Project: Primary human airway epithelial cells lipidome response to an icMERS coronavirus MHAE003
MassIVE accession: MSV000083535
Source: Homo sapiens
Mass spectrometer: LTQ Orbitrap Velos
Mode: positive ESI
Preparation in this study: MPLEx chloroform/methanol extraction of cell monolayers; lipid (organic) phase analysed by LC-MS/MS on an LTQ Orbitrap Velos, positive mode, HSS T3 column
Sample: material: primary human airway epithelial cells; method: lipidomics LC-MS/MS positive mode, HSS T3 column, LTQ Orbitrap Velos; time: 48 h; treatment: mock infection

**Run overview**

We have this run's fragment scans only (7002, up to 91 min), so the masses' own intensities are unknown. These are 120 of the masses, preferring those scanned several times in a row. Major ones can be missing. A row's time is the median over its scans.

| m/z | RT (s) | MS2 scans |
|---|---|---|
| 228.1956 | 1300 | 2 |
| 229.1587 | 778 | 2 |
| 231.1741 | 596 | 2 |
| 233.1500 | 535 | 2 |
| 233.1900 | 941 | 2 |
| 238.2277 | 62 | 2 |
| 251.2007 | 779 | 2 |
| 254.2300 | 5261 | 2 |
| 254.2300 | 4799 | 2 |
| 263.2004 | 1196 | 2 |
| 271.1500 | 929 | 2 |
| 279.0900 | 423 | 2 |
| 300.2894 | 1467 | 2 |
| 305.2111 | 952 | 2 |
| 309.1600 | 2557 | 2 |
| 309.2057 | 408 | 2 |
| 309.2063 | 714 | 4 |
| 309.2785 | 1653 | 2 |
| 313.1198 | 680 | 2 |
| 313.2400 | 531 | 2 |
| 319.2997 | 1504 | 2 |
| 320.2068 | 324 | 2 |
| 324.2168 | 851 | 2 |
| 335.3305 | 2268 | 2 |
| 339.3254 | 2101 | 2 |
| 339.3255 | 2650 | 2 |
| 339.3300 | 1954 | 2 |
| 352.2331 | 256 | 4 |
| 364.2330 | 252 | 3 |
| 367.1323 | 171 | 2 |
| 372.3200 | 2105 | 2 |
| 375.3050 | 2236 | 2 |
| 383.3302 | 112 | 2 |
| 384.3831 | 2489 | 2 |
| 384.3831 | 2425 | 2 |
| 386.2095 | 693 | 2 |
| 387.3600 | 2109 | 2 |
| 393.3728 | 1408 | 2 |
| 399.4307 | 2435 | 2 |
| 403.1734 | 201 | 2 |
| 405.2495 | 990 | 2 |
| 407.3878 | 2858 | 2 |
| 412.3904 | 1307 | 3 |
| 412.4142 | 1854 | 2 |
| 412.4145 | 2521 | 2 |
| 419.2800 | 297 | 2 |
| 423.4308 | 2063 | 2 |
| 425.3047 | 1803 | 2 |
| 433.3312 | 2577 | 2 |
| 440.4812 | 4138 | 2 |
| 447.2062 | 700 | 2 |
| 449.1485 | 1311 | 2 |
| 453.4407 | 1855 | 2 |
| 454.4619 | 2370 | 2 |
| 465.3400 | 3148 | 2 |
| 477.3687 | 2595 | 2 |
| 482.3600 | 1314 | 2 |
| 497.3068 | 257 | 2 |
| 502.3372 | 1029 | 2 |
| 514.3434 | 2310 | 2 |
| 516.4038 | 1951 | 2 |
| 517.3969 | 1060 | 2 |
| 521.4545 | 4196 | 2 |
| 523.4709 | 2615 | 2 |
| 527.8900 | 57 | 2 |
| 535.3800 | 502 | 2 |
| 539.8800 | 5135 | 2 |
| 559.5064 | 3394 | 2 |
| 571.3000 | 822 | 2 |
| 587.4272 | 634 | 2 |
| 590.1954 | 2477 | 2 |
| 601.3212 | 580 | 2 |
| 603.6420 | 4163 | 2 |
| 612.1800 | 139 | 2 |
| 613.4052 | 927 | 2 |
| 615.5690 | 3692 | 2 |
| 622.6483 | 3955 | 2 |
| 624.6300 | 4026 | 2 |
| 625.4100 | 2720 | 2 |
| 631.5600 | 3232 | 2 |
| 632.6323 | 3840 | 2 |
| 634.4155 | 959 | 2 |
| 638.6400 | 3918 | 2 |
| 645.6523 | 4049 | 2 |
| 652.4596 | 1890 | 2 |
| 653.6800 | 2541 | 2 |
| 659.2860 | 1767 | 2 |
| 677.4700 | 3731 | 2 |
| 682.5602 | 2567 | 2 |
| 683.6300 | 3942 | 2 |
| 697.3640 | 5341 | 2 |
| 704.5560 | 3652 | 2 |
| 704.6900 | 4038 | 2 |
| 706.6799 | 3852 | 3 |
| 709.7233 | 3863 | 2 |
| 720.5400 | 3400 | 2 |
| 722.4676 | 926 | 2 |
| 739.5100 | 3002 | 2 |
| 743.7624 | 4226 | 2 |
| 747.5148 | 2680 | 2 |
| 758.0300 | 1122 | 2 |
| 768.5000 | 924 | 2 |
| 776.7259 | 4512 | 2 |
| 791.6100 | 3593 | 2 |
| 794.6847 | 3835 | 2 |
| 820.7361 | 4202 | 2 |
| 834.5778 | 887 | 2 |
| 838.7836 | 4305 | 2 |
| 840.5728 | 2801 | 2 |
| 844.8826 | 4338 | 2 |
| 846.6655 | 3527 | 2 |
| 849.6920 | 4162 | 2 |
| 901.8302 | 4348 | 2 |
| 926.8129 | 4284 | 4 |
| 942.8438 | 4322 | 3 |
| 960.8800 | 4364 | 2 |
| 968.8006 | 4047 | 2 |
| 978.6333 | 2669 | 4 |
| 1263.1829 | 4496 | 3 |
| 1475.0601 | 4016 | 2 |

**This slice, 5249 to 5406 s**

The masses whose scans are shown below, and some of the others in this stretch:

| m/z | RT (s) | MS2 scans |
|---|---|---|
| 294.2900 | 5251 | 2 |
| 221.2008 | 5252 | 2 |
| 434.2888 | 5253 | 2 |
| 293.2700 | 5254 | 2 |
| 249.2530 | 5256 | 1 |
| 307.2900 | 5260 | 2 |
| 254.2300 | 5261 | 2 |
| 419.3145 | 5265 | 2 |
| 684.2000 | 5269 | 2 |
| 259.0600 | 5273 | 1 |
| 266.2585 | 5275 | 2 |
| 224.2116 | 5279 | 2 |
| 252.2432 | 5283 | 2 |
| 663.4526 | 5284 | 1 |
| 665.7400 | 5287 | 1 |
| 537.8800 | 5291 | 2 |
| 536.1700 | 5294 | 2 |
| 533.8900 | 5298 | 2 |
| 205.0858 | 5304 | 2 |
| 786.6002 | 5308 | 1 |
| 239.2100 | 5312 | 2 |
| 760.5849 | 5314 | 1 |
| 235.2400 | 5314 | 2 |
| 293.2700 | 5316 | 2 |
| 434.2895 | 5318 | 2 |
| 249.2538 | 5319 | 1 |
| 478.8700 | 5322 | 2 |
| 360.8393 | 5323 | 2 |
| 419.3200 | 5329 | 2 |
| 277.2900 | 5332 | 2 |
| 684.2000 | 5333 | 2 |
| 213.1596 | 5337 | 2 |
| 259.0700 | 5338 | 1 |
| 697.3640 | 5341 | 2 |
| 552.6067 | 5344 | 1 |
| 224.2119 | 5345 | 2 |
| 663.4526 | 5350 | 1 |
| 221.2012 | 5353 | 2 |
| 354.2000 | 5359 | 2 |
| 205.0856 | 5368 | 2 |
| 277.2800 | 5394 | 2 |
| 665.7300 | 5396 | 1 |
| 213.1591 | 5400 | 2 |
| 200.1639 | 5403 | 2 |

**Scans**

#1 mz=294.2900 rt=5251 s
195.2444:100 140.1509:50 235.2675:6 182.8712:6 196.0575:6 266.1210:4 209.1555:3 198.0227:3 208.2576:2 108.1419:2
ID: The ion is C18H36N3+. A better scan would help confirm this. Some main peaks are unassigned, so the spectrum may be mixed.

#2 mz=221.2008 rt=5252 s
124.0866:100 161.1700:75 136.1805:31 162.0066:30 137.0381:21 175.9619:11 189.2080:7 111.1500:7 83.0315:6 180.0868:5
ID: Ion formula probably C14H25N2+. This ion alone may not settle the call. Some main peaks are unassigned, so the spectrum may be mixed.

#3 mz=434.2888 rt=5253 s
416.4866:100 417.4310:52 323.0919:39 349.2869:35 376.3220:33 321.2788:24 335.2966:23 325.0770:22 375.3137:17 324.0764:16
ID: Ion formula probably C25H40NO5+. Some main peaks are unassigned, so the spectrum may be mixed.

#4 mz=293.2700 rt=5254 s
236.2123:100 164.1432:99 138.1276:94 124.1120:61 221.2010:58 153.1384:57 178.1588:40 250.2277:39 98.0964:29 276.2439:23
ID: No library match. Formula candidates: C17H33N4+ 0.87. The first would be C17H32N4 as [M+H]+. Under C17H33N4+: peaks explained: 276.2439 C17H30N3+, 250.2277 C15H28N3+, 236.2123 C14H26N3+, 221.2010 C14H25N2+, 178.1588 C12H20N+, 164.1432 C11H18N+, 153.1384 C9H17N2+, 138.1276 C9H16N+, 124.1120 C8H14N+, 98.0964 C6H12N+. Precursor loses NH3 to 276.2439.

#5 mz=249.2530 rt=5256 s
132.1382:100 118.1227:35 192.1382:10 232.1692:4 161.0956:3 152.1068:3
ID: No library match. No formula scored well. Low-mass fragments fit 132.1382 C7H18NO+, 118.1227 C6H16NO+.

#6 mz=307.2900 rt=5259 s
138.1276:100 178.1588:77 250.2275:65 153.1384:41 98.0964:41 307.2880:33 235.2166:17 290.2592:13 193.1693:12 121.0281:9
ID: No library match. No formula scored well. Low-mass fragments fit 98.0964 C6H12N+.

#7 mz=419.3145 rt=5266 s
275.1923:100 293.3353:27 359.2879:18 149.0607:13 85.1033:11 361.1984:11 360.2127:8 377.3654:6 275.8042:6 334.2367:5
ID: Ion formula probably C26H43O4+. A better scan would help confirm this. Some main peaks are unassigned, so the spectrum may be mixed.

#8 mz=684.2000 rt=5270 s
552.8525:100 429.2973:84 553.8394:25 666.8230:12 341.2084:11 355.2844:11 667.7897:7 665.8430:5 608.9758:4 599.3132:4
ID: Likely siloxane background ion. A better scan would help confirm this.

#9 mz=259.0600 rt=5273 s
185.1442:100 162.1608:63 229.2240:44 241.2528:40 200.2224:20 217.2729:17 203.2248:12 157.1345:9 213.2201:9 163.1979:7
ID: Ion formula probably C14H11O5+. A better scan would help confirm this. Some main peaks are unassigned, so the spectrum may be mixed.

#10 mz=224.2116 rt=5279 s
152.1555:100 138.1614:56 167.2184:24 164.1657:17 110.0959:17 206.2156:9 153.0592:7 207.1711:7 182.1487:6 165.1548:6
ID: Ion C13H26N3+, likely [M+H]+ of C13H25N3; structure open. A better scan would help confirm this.
Peak formulas, by exact mass: m/z 110.0959 C7H12N+

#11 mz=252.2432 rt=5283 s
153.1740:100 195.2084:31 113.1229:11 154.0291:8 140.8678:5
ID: The ion is C15H30N3+. A better scan would help confirm this. Some main peaks are unassigned, so the spectrum may be mixed.

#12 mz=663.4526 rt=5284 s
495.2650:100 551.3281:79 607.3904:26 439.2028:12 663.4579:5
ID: [M+H]+ of C42H63O4P, probably Tris(2,4-di-tert-butylphenyl)phosphate, CC(C)(C)c1ccc(OP(=O)(Oc2ccc(C(C)(C)C)cc2C(C)(C)C)Oc2ccc(C(C)(C)C)cc2C(C)(C)C)c(C(C)(C)C)c1. Class: Organic phosphoric acids and derivatives.
Peak formulas, by exact mass: m/z 439.2028 C26H32O4P+; m/z 495.2650 C30H40O4P+; m/z 551.3281 C34H48O4P+; m/z 607.3904 C38H56O4P+ (C4H8 lost); m/z 663.4579 C42H64O4P+ (precursor)
Chance of each structure for C42H63O4P [M+H]+: 80% Tris(2,4-di-tert-butylphenyl)phosphate, CC(C)(C)c1ccc(OP(=O)(Oc2ccc(C(C)(C)C)cc2C(C)(C)C)Oc2ccc(C(C)(C)C)cc2C(C)(C)C)c(C(C)(C)C)c1; 4% tris(3,5-ditert-butylphenyl) phosphate, CC(C)(C)c1cc(OP(=O)(Oc2cc(C(C)(C)C)cc(C(C)(C)C)c2)Oc2cc(C(C)(C)C)cc(C(C)(C)C)c2)cc(C(C)(C)C)c1; 16% none of these

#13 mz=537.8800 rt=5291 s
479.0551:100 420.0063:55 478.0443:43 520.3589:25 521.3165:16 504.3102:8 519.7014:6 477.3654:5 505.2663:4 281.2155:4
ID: Likely inorganic or metal-containing ion. A better scan would help confirm this.

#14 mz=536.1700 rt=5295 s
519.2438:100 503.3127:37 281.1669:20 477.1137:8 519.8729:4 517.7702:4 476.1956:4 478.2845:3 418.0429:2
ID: Likely siloxane background ion. A better scan would help confirm this.

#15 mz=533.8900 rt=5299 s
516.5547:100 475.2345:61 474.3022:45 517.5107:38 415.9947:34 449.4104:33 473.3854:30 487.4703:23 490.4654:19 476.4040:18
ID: Likely inorganic or metal-containing ion. A better scan would help confirm this.

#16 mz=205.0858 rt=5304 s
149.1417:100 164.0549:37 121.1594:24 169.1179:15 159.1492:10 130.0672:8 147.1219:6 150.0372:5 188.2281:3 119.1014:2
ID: Ion formula probably C12H13O3+. A better scan would help confirm this. Some main peaks are unassigned, so the spectrum may be mixed.

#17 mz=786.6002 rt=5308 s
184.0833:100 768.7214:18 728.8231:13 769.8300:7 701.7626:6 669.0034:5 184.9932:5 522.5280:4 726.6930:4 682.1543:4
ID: Ion formula probably C44H85NO8P+. A better scan would help confirm this.

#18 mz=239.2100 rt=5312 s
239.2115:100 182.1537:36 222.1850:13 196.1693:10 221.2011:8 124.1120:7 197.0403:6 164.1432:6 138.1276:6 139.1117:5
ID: Ion C14H27N2O+, likely [M+H]+ of C14H26N2O; structure open.
Peak formulas, by exact mass: m/z 124.1120 C8H14N+; m/z 138.1276 C9H16N+; m/z 139.1117 C9H15O+; m/z 164.1432 C11H18N+ (C3H9NO lost); m/z 182.1537 C11H20NO+ (C3H7N lost); m/z 196.1693 C12H22NO+ (C2H5N lost); m/z 221.2011 C14H25N2+ (H2O lost); m/z 222.1850 C14H24NO+ (NH3 lost); m/z 239.2115 C14H27N2O+ (precursor)

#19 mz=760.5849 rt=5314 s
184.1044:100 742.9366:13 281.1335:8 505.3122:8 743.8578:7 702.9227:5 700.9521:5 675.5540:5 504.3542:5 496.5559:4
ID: Ion formula probably C42H83NO8P+. A better scan would help confirm this. Some main peaks are unassigned, so the spectrum may be mixed.

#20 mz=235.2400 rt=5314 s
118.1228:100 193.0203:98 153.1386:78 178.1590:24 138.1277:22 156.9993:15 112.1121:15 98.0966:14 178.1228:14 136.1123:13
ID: Possibly a dimer of the ion at 118.1228. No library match. No formula scored well. Low-mass fragments fit 118.1228 C6H16NO+.

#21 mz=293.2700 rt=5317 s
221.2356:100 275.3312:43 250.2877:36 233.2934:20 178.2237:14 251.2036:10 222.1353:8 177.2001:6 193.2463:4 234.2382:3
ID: The ion is C17H33N4+. A better scan would help confirm this. Some main peaks are unassigned, so the spectrum may be mixed.

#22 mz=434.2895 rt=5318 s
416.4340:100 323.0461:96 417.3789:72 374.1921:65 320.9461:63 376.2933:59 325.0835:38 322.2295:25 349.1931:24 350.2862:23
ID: Ion formula probably C25H40NO5+. Some main peaks are unassigned, so the spectrum may be mixed.

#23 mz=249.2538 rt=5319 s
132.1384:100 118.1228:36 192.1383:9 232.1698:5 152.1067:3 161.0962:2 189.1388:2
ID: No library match. No formula scored well. Low-mass fragments fit 132.1384 C7H18NO+, 118.1228 C6H16NO+.

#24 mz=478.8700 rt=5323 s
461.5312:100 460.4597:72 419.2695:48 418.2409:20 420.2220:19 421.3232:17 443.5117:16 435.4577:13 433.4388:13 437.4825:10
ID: Likely inorganic or metal-containing ion. A better scan would help confirm this.

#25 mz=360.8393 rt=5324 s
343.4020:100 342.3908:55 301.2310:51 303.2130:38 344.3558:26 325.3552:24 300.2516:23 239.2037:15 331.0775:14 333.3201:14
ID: Likely inorganic or metal-containing ion. A better scan would help confirm this.

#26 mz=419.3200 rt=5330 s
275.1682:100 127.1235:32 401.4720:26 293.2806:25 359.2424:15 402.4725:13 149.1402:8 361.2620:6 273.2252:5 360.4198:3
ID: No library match. No formula scored well. Low-mass fragments fit 149.1402 C5H17N4O+, 127.1235 C7H15N2+.

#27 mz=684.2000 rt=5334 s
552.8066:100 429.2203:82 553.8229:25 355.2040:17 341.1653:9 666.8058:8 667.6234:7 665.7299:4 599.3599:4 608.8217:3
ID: Likely siloxane background ion. A better scan would help confirm this.

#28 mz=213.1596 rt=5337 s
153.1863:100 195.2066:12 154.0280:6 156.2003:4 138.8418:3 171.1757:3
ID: The ion is C11H21N2O2+. A better scan would help confirm this. Some main peaks are unassigned, so the spectrum may be mixed.

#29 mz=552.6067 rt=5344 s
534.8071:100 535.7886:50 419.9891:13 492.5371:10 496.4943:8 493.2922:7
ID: Ion formula probably C37H78NO+.

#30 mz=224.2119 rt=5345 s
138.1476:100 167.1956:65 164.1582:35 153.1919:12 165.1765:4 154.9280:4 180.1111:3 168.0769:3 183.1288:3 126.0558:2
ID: The ion is C13H26N3+. A better scan would help confirm this. Some main peaks are unassigned, so the spectrum may be mixed.

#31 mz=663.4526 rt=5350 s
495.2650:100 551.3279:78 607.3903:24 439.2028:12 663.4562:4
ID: [M+H]+ of C42H63O4P, probably Tris(2,4-di-tert-butylphenyl)phosphate, CC(C)(C)c1ccc(OP(=O)(Oc2ccc(C(C)(C)C)cc2C(C)(C)C)Oc2ccc(C(C)(C)C)cc2C(C)(C)C)c(C(C)(C)C)c1. Class: Organic phosphoric acids and derivatives.
Peak formulas, by exact mass: m/z 439.2028 C26H32O4P+; m/z 495.2650 C30H40O4P+; m/z 551.3279 C34H48O4P+; m/z 607.3903 C38H56O4P+ (C4H8 lost); m/z 663.4562 C42H64O4P+ (precursor)
Chance of each structure for C42H63O4P [M+H]+: 80% Tris(2,4-di-tert-butylphenyl)phosphate, CC(C)(C)c1ccc(OP(=O)(Oc2ccc(C(C)(C)C)cc2C(C)(C)C)Oc2ccc(C(C)(C)C)cc2C(C)(C)C)c(C(C)(C)C)c1; 4% tris(3,5-ditert-butylphenyl) phosphate, CC(C)(C)c1cc(OP(=O)(Oc2cc(C(C)(C)C)cc(C(C)(C)C)c2)Oc2cc(C(C)(C)C)cc(C(C)(C)C)c2)cc(C(C)(C)C)c1; 16% none of these

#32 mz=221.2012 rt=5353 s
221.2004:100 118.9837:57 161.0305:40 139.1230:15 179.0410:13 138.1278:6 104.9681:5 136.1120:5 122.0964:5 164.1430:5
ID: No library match. No formula scored well. Low-mass fragments fit 164.1430 C11H18N+, 139.1230 C8H15N2+, 138.1278 C9H16N+, 136.1120 C9H14N+, 122.0964 C8H12N+.

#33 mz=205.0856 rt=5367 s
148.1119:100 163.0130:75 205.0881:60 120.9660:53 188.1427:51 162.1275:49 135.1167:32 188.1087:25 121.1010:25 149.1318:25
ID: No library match. No formula scored well.

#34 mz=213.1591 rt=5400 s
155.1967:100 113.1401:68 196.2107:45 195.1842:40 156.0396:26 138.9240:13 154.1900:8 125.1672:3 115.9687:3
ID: Ion formula probably C11H21N2O2+. Some main peaks are unassigned, so the spectrum may be mixed.

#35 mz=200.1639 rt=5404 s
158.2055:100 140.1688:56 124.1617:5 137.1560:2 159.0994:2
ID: Ion formula probably C11H22NO2+. Some main peaks are unassigned, so the spectrum may be mixed.

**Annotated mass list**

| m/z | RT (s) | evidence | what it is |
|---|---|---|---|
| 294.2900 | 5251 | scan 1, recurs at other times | probably C18H36N3+ (the spectrum may be mixed) (perhaps background, or a peak's tail) |
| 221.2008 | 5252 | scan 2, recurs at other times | tentatively C14H25N2+ (the spectrum may be mixed) (perhaps background, or a peak's tail) |
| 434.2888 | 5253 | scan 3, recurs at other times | tentatively C25H40NO5+ (the spectrum may be mixed) (perhaps background, or a peak's tail) |
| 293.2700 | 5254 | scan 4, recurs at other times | unknown (perhaps background, or a peak's tail) |
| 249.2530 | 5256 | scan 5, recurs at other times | unknown (perhaps background, or a peak's tail) |
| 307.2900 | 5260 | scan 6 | unknown |
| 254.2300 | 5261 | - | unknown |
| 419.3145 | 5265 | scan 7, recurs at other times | tentatively C26H43O4+ (the spectrum may be mixed) (perhaps background, or a peak's tail) |
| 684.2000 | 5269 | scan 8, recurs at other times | probably a siloxane background ion (perhaps background, or a peak's tail) |
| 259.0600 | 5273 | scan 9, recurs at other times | tentatively C14H11O5+ (the spectrum may be mixed) (perhaps background, or a peak's tail) |
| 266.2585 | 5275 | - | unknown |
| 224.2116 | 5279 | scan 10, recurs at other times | probably C13H25N3 [M+H]+ (perhaps background, or a peak's tail) |
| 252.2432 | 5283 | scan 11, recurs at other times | probably C15H30N3+ (the spectrum may be mixed) (perhaps background, or a peak's tail) |
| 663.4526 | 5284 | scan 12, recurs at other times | likely Tris(2,4-di-tert-butylphenyl)phosphate, C42H63O4P [M+H]+, usually a lab contaminant (perhaps background, or a peak's tail) |
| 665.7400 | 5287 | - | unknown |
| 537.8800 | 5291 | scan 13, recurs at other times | probably an inorganic or metal-containing ion (perhaps background, or a peak's tail) |
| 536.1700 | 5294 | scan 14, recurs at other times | probably a siloxane background ion (perhaps background, or a peak's tail) |
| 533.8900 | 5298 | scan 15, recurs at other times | probably an inorganic or metal-containing ion (perhaps background, or a peak's tail) |
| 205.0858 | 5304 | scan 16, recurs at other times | tentatively C12H13O3+ (the spectrum may be mixed) (perhaps background, or a peak's tail) |
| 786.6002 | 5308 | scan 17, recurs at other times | tentatively C44H85NO8P+ (perhaps background, or a peak's tail) |
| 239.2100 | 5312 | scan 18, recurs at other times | probably C14H26N2O [M+H]+ (perhaps background, or a peak's tail) |
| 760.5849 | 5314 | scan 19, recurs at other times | tentatively C42H83NO8P+ (the spectrum may be mixed) (perhaps background, or a peak's tail) |
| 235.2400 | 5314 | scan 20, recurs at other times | unknown (perhaps background, or a peak's tail) |
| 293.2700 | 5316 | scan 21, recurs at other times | probably C17H33N4+ (the spectrum may be mixed) (perhaps background, or a peak's tail) |
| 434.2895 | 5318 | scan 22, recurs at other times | tentatively C25H40NO5+ (the spectrum may be mixed) (perhaps background, or a peak's tail) |
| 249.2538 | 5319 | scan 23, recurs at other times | unknown (perhaps background, or a peak's tail) |
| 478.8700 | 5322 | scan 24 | probably an inorganic or metal-containing ion |
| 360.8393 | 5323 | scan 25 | probably an inorganic or metal-containing ion |
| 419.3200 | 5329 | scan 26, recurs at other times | unknown (perhaps background, or a peak's tail) |
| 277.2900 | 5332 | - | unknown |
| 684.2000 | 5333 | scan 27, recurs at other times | probably a siloxane background ion (perhaps background, or a peak's tail) |
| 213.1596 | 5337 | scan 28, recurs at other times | probably C11H21N2O2+ (the spectrum may be mixed) (perhaps background, or a peak's tail) |
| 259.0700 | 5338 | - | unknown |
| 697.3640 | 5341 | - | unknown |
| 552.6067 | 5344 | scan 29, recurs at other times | tentatively C37H78NO+ (perhaps background, or a peak's tail) |
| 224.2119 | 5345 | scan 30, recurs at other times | probably C13H26N3+ (the spectrum may be mixed) (perhaps background, or a peak's tail) |
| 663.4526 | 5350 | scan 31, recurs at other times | likely Tris(2,4-di-tert-butylphenyl)phosphate, C42H63O4P [M+H]+, usually a lab contaminant (perhaps background, or a peak's tail) |
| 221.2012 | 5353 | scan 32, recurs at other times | unknown (perhaps background, or a peak's tail) |
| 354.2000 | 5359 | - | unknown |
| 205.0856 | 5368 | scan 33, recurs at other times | unknown (perhaps background, or a peak's tail) |
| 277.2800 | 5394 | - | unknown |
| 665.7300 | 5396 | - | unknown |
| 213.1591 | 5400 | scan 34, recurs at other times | tentatively C11H21N2O2+ (the spectrum may be mixed) (perhaps background, or a peak's tail) |
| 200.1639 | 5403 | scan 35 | tentatively C11H22NO2+ (the spectrum may be mixed) |